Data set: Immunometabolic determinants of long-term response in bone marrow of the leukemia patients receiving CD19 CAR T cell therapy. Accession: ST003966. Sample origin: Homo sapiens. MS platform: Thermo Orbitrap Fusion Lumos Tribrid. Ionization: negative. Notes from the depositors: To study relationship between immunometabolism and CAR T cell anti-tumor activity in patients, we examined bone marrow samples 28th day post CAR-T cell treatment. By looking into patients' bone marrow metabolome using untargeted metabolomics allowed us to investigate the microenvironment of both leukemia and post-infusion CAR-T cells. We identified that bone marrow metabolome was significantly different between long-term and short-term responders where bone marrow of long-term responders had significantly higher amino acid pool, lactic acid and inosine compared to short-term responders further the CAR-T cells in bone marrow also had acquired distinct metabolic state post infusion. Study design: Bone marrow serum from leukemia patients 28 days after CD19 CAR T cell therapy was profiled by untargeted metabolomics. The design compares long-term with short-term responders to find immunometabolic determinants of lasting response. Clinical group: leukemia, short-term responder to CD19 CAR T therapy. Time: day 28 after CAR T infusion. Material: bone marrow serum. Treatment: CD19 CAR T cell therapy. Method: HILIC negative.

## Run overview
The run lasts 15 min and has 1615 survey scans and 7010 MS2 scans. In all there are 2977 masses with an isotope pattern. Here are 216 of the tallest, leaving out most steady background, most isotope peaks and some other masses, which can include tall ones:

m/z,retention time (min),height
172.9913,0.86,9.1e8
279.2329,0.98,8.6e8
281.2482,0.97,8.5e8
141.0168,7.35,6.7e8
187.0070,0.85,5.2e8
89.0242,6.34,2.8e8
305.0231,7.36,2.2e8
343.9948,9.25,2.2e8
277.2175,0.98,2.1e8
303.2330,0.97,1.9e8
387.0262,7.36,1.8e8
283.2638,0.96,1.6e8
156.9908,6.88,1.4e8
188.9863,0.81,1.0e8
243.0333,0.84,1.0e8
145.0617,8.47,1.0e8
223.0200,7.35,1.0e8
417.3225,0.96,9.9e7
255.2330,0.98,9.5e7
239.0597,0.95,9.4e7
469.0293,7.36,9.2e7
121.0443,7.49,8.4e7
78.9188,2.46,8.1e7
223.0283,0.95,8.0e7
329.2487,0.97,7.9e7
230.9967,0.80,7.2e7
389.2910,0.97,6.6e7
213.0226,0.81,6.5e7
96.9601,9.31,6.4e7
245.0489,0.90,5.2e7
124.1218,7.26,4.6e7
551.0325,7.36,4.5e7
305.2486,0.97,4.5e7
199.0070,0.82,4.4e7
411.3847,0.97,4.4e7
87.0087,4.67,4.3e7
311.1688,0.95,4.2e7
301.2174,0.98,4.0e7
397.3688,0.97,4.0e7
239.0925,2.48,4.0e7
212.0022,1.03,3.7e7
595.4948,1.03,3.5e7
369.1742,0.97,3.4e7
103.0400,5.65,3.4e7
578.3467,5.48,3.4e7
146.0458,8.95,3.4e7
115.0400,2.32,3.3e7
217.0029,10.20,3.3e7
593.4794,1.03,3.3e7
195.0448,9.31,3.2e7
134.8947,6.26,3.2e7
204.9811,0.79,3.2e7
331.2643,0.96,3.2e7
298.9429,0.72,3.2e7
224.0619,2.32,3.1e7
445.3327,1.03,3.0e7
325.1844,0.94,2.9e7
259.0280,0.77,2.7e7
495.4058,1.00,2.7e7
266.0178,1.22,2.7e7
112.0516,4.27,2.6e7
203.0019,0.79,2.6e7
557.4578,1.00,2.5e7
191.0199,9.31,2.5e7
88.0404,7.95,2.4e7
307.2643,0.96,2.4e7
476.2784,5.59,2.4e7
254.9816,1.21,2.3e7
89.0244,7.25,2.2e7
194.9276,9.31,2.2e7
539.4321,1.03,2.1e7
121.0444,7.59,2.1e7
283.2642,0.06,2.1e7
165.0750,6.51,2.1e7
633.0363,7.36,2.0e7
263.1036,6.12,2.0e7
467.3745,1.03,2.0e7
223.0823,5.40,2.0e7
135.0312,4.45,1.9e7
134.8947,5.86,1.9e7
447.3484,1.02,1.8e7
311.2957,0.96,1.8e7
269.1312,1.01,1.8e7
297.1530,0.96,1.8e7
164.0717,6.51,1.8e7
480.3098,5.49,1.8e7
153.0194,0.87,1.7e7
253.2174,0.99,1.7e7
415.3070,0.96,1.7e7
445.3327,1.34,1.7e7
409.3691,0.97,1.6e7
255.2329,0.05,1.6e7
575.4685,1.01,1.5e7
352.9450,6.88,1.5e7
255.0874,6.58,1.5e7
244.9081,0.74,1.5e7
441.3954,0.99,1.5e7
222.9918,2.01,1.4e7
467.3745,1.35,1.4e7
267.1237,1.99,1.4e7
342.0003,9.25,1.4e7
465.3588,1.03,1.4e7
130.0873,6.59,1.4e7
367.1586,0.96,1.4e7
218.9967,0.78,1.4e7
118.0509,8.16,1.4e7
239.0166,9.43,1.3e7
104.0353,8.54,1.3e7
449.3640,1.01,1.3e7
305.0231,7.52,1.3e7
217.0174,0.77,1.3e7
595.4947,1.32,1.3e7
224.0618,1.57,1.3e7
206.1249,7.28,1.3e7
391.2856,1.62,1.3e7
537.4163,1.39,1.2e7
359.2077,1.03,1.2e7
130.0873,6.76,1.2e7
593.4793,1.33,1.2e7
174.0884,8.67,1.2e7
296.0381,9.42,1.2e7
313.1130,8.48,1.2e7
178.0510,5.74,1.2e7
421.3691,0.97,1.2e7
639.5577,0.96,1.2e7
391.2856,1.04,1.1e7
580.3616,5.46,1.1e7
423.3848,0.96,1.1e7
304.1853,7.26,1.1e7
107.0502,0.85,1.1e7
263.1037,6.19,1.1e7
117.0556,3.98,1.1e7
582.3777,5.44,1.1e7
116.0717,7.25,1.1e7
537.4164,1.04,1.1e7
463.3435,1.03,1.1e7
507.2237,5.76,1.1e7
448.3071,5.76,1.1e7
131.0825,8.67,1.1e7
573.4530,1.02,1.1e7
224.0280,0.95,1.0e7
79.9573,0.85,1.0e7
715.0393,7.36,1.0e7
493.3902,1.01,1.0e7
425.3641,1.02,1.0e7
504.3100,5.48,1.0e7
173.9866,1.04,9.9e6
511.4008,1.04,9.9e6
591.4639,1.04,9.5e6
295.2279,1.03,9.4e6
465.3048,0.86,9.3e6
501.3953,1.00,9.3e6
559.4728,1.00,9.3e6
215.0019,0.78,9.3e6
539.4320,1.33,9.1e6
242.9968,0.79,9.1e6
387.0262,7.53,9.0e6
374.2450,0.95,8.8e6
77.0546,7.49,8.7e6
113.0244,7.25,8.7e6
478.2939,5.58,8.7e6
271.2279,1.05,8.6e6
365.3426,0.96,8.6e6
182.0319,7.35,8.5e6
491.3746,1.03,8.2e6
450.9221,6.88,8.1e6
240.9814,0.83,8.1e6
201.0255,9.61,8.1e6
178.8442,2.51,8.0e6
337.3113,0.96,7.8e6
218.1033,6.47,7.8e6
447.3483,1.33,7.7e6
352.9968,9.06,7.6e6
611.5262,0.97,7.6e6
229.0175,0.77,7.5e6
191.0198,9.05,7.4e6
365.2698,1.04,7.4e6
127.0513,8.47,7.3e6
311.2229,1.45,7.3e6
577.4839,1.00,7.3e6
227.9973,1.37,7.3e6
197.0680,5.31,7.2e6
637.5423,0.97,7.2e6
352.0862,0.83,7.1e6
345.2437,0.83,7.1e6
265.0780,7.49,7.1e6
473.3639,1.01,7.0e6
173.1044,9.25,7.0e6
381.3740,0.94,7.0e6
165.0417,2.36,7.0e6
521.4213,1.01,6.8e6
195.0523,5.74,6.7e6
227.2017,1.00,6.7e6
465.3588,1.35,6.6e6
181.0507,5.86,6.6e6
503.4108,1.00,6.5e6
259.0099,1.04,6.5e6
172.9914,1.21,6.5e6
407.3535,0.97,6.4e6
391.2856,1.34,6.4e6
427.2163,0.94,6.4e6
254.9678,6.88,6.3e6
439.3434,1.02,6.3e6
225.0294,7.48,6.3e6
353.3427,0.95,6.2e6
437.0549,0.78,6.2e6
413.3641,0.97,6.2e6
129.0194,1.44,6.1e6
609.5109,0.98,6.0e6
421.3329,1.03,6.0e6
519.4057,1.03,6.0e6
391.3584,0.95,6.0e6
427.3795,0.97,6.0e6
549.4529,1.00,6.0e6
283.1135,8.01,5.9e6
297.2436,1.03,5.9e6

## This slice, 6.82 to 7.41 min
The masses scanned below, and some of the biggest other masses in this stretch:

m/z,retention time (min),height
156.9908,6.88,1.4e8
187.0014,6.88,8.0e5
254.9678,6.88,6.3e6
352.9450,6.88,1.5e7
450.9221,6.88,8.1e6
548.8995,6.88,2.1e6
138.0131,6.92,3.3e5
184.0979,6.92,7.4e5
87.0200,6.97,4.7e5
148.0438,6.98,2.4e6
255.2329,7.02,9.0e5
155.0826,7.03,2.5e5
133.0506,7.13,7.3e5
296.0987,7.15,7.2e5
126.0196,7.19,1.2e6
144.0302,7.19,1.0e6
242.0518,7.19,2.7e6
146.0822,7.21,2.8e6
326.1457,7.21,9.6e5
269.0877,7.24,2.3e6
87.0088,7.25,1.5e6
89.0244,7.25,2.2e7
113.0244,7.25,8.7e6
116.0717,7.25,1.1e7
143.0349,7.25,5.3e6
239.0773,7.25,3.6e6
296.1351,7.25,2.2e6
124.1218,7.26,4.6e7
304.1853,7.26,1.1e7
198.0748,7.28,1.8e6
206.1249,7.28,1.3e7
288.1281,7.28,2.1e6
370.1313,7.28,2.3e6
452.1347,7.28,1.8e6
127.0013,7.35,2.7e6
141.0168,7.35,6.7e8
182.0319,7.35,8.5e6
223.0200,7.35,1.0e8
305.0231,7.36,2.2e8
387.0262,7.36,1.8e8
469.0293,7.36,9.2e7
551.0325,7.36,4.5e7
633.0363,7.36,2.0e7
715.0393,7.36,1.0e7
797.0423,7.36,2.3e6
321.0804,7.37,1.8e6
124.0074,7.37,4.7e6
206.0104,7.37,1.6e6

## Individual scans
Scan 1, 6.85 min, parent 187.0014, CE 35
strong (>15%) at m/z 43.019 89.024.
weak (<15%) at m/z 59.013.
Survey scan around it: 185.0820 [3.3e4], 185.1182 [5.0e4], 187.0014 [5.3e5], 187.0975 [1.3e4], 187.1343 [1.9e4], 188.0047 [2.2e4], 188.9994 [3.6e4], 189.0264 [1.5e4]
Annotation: Level 4: C3H9O7P | [M-H]-.
Annotated peaks:
- 43.019 = C2H3O-
- 59.013 = C2H3O2-
- 89.024 = C3H5O3- (H3PO4 lost)

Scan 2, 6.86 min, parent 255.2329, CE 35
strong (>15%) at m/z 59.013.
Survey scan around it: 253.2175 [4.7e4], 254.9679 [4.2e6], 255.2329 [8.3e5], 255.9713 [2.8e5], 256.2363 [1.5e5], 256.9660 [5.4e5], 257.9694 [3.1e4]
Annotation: Ion C16H31O2-, likely [M-H]- of C16H32O2; structure open. Confidence 0.94.
Annotated peaks:
- 59.013 = C2H3O2-

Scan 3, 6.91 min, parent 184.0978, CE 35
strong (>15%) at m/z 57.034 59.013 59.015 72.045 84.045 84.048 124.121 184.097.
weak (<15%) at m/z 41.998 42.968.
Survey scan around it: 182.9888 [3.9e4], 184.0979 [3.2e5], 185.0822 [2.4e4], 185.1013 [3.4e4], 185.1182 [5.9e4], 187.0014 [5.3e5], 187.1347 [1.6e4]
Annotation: Ion C9H14NO3-, likely [M-H]- of C9H15NO3; structure open. Confidence 0.93.
Annotated peaks:
- 41.998 = CNO-
- 57.034 = C3H5O-
- 59.013 = C2H3O2-
- 72.045 = C3H6NO-
- 84.045 = C4H6NO-
- 184.097 = precursor

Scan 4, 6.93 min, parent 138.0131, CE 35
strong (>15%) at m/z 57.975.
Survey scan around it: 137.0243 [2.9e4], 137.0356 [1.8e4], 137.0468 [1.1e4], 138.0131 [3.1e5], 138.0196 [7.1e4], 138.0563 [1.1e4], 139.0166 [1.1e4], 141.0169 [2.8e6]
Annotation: Ion C5H4N3S-, likely [M-H]- of C5H5N3S; structure open. Confidence 0.95.
Candidates for C5H5N3S [M-H]-, with the chance of each:
- pyrazine-2-carbothioamide, NC(=S)c1cnccn1 (0.10)
- other (0.90)
Annotated peaks:
- 57.975 = CNS- (C4H4N2 lost)

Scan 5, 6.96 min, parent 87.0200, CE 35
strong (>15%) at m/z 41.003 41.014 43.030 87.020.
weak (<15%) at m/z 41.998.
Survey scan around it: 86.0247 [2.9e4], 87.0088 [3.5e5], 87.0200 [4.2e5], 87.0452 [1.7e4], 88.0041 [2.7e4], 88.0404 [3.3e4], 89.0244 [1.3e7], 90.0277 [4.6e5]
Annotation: The ion is C2H3N2O2-. Confidence 0.99.
Annotated peaks:
- 41.998 = CNO- (CH3NO lost)
- 87.020 = precursor

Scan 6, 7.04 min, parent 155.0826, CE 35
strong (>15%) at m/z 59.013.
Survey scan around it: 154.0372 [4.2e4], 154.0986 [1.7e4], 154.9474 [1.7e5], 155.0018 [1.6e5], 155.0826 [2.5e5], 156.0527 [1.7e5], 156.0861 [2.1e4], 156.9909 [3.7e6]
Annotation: The ion is C7H11N2O2-. Confidence 0.97.
Annotated peaks:
- 59.013 = C2H3O2- (C5H8N2 lost)

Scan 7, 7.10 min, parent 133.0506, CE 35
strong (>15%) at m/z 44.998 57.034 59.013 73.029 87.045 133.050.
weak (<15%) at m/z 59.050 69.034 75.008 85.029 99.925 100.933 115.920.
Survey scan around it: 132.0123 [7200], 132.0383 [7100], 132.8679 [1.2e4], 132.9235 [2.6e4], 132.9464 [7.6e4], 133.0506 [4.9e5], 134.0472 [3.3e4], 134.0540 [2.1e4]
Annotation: The ion is C5H9O4-. Confidence 1.00.
Annotated peaks:
- 44.998 = CHO2- (C4H8O2 lost)
- 57.034 = C3H5O- (C2H4O3 lost)
- 59.013 = C2H3O2- (C3H6O2 lost)
- 59.050 = C3H7O- (C2H2O3 lost)
- 69.034 = C4H5O- (CH2O2 + H2O lost)
- 73.029 = C3H5O2- (C2H4O2 lost)
- 75.008 = C2H3O3- (C3H6O lost)
- 85.029 = C4H5O2- (CH4O2 lost)
- 87.045 = C4H7O2- (CH2O2 lost)
- 133.050 = precursor

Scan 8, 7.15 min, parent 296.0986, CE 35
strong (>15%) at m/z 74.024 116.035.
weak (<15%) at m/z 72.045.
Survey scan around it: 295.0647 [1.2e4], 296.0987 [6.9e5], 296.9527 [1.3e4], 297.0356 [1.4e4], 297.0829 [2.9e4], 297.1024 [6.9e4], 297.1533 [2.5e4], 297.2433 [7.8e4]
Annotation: Ion formula probably C10H18NO9-. Confidence 0.68.
Annotated peaks:
- 72.045 = C3H6NO-
- 74.024 = C2H4NO2-
- 116.035 = C4H6NO3-

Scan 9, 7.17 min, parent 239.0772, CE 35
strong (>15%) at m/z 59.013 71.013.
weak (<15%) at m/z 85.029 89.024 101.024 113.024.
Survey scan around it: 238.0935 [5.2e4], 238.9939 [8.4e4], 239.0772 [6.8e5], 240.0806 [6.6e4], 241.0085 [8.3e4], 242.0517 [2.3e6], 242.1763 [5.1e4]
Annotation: The ion is C8H15O8-. Confidence 0.99.
Annotated peaks:
- 59.013 = C2H3O2-
- 71.013 = C3H3O2-
- 85.029 = C4H5O2-
- 89.024 = C3H5O3-
- 101.024 = C4H5O3-
- 113.024 = C5H5O3-

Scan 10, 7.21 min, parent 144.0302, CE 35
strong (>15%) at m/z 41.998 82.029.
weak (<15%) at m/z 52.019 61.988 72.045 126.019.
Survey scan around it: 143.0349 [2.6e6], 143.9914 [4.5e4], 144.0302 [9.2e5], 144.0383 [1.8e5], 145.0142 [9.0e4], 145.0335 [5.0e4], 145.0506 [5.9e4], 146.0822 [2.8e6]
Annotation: The ion is C5H6NO4-. Confidence 1.00.
Annotated peaks:
- 41.998 = CNO-
- 52.019 = C3H2N- (C2H4O4 lost)
- 72.045 = C3H6NO- (C2O3 lost)
- 82.029 = C4H4NO- (CH2O3 lost)
- 126.019 = C5H4NO3- (H2O lost)

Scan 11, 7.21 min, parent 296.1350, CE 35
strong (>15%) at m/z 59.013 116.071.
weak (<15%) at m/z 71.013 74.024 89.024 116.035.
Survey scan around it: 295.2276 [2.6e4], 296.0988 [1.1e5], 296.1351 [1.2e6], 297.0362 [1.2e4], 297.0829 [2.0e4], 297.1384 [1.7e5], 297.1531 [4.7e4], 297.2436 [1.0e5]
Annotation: Ion formula probably C11H22NO8-. Confidence 0.66.
Annotated peaks:
- 59.013 = C2H3O2-
- 71.013 = C3H3O2-
- 74.024 = C2H4NO2-
- 89.024 = C3H5O3-
- 116.035 = C4H6NO3-
- 116.071 = C5H10NO2-

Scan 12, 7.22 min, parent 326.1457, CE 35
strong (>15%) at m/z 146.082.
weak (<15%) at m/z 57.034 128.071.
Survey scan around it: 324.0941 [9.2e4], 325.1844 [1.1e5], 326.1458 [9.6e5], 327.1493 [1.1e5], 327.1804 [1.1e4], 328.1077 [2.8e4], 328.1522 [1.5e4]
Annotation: The ion is C12H24NO9-. Confidence 0.98.
Annotated peaks:
- 57.034 = C3H5O-
- 128.071 = C6H10NO2-
- 146.082 = C6H12NO3-

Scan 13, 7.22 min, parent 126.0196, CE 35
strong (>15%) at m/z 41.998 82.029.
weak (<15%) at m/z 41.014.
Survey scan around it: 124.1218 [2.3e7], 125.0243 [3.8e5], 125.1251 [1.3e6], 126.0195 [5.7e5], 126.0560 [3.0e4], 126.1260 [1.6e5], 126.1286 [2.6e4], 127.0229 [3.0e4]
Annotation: Appears at about the same time as scan 10, whose fragments include this mass, so it may be a piece broken off in the ion source. From this scan alone: Ion C5H4NO3-, likely [M-H]- of C5H5NO3; structure open. Confidence 0.99.
Candidates for C5H5NO3 [M-H]-, with the chance of each:
- 5-oxo-1,2-dihydropyrrole-3-carboxylic acid, O=C1C=C(C(=O)O)CN1 (0.24)
- 1H-Pyrrole-2-carboxylic acid, 4,5-dihydro-5-oxo-, O=C1CC=C(C(=O)O)N1 (0.05)
- 4-isocyanatobut-2-enoic acid, O=C=NCC=CC(=O)O (0.04)
- other (0.67)
Annotated peaks:
- 41.998 = CNO- (C4H4O2 lost)
- 82.029 = C4H4NO- (CO2 lost)

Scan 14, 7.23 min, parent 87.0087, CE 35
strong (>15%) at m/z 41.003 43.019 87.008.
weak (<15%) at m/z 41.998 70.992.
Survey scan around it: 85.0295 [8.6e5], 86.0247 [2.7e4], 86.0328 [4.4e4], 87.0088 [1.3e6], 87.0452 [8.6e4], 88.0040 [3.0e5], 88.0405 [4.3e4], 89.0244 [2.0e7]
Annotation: The ion is C3H3O3-. Possibly formed in the source. Confidence 1.00.
Annotated peaks:
- 41.003 = C2HO- (CH2O2 lost)
- 43.019 = C2H3O- (CO2 lost)
- 87.008 = precursor

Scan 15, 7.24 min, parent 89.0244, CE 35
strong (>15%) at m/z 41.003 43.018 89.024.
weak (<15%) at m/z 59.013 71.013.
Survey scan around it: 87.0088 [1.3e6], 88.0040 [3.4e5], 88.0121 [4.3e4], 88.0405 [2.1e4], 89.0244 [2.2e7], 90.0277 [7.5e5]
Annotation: The ion is C3H5O3-. Confidence 1.00.
Annotated peaks:
- 41.003 = C2HO- (CH4O2 lost)
- 43.018 = C2H3O- (CH2O2 lost)
- 59.013 = C2H3O2- (CH2O lost)
- 71.013 = C3H3O2- (H2O lost)
- 89.024 = precursor

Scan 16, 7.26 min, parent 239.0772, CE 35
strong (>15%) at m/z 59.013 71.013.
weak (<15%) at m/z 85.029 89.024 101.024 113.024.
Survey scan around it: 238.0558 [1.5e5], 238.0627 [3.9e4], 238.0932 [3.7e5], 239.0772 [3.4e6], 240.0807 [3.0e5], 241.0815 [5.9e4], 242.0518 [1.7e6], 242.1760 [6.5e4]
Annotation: The ion is C8H15O8-. Confidence 0.99.
Annotated peaks:
- 59.013 = C2H3O2-
- 71.013 = C3H3O2-
- 85.029 = C4H5O2-
- 89.024 = C3H5O3-
- 101.024 = C4H5O3-
- 113.024 = C5H5O3-

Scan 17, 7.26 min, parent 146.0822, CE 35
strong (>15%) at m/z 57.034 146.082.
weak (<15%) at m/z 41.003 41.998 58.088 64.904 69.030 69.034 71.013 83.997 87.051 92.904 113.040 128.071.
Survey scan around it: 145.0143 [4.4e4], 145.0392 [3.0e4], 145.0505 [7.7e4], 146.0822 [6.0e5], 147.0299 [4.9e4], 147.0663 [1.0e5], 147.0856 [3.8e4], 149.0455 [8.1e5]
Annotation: The ion is C6H12NO3-. Confidence 1.00.
Annotated peaks:
- 41.003 = C2HO-
- 41.998 = CNO-
- 57.034 = C3H5O- (C3H7NO2 lost)
- 69.034 = C4H5O- (C2H7NO2 lost)
- 71.013 = C3H3O2- (C3H9NO lost)
- 128.071 = C6H10NO2- (H2O lost)
- 146.082 = precursor

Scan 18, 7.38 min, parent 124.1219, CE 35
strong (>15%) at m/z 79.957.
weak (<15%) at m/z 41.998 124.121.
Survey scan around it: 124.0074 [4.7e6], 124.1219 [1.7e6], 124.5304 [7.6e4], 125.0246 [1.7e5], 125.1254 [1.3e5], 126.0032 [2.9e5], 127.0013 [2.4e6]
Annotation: Reads as inorganic or metal-containing ion. This scan alone may not settle the call. Confidence 0.78. The spectrum may be mixed.

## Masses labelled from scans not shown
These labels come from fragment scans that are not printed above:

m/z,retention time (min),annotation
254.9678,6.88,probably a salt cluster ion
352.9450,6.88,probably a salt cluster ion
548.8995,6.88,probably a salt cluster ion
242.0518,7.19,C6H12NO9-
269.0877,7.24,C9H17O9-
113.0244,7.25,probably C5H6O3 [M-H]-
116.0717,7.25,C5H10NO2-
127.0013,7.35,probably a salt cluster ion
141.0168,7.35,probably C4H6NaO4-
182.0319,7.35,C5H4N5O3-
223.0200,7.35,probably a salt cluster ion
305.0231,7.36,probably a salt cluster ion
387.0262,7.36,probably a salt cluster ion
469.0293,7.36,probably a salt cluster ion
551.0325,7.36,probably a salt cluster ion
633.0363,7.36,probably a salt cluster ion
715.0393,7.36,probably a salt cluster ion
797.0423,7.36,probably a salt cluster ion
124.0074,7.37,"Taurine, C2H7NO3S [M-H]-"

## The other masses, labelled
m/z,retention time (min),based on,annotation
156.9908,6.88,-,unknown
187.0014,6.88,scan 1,probably C3H9O7P [M-H]-
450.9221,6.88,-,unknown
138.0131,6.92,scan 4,probably C5H5N3S [M-H]-
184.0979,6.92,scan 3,probably C9H15NO3 [M-H]-
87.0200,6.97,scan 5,C2H3N2O2-
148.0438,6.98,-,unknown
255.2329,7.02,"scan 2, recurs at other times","probably C16H32O2 [M-H]- (perhaps background, or a peak's tail)"
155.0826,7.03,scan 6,C7H11N2O2-
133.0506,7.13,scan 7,C5H9O4-
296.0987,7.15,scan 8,tentatively C10H18NO9-
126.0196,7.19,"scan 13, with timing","C5H4NO3-, probably an in-source fragment of the molecule that gives 144.0302 (C5H6NO4-)"
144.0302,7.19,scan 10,C5H6NO4-
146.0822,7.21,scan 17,C6H12NO3-
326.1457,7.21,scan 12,C12H24NO9-
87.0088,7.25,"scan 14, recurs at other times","C3H3O3- (perhaps background, or a peak's tail)"
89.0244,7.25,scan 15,C3H5O3-
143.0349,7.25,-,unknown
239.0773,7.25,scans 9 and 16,C8H15O8-
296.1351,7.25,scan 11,tentatively C11H22NO8-
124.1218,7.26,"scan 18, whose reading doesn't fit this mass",unknown
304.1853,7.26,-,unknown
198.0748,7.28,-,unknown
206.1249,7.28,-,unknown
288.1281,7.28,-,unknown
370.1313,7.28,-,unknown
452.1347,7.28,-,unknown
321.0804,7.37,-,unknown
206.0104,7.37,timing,probably [M-H+CH3COONa]- of the molecule that gives 124.0074 (Taurine)

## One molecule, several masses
- At 7.37 min, 2 masses probably come from one molecule, Taurine (C2H7NO3S): 124.0074 [M-H]- and 206.0104 [M-H+CH3COONa]-.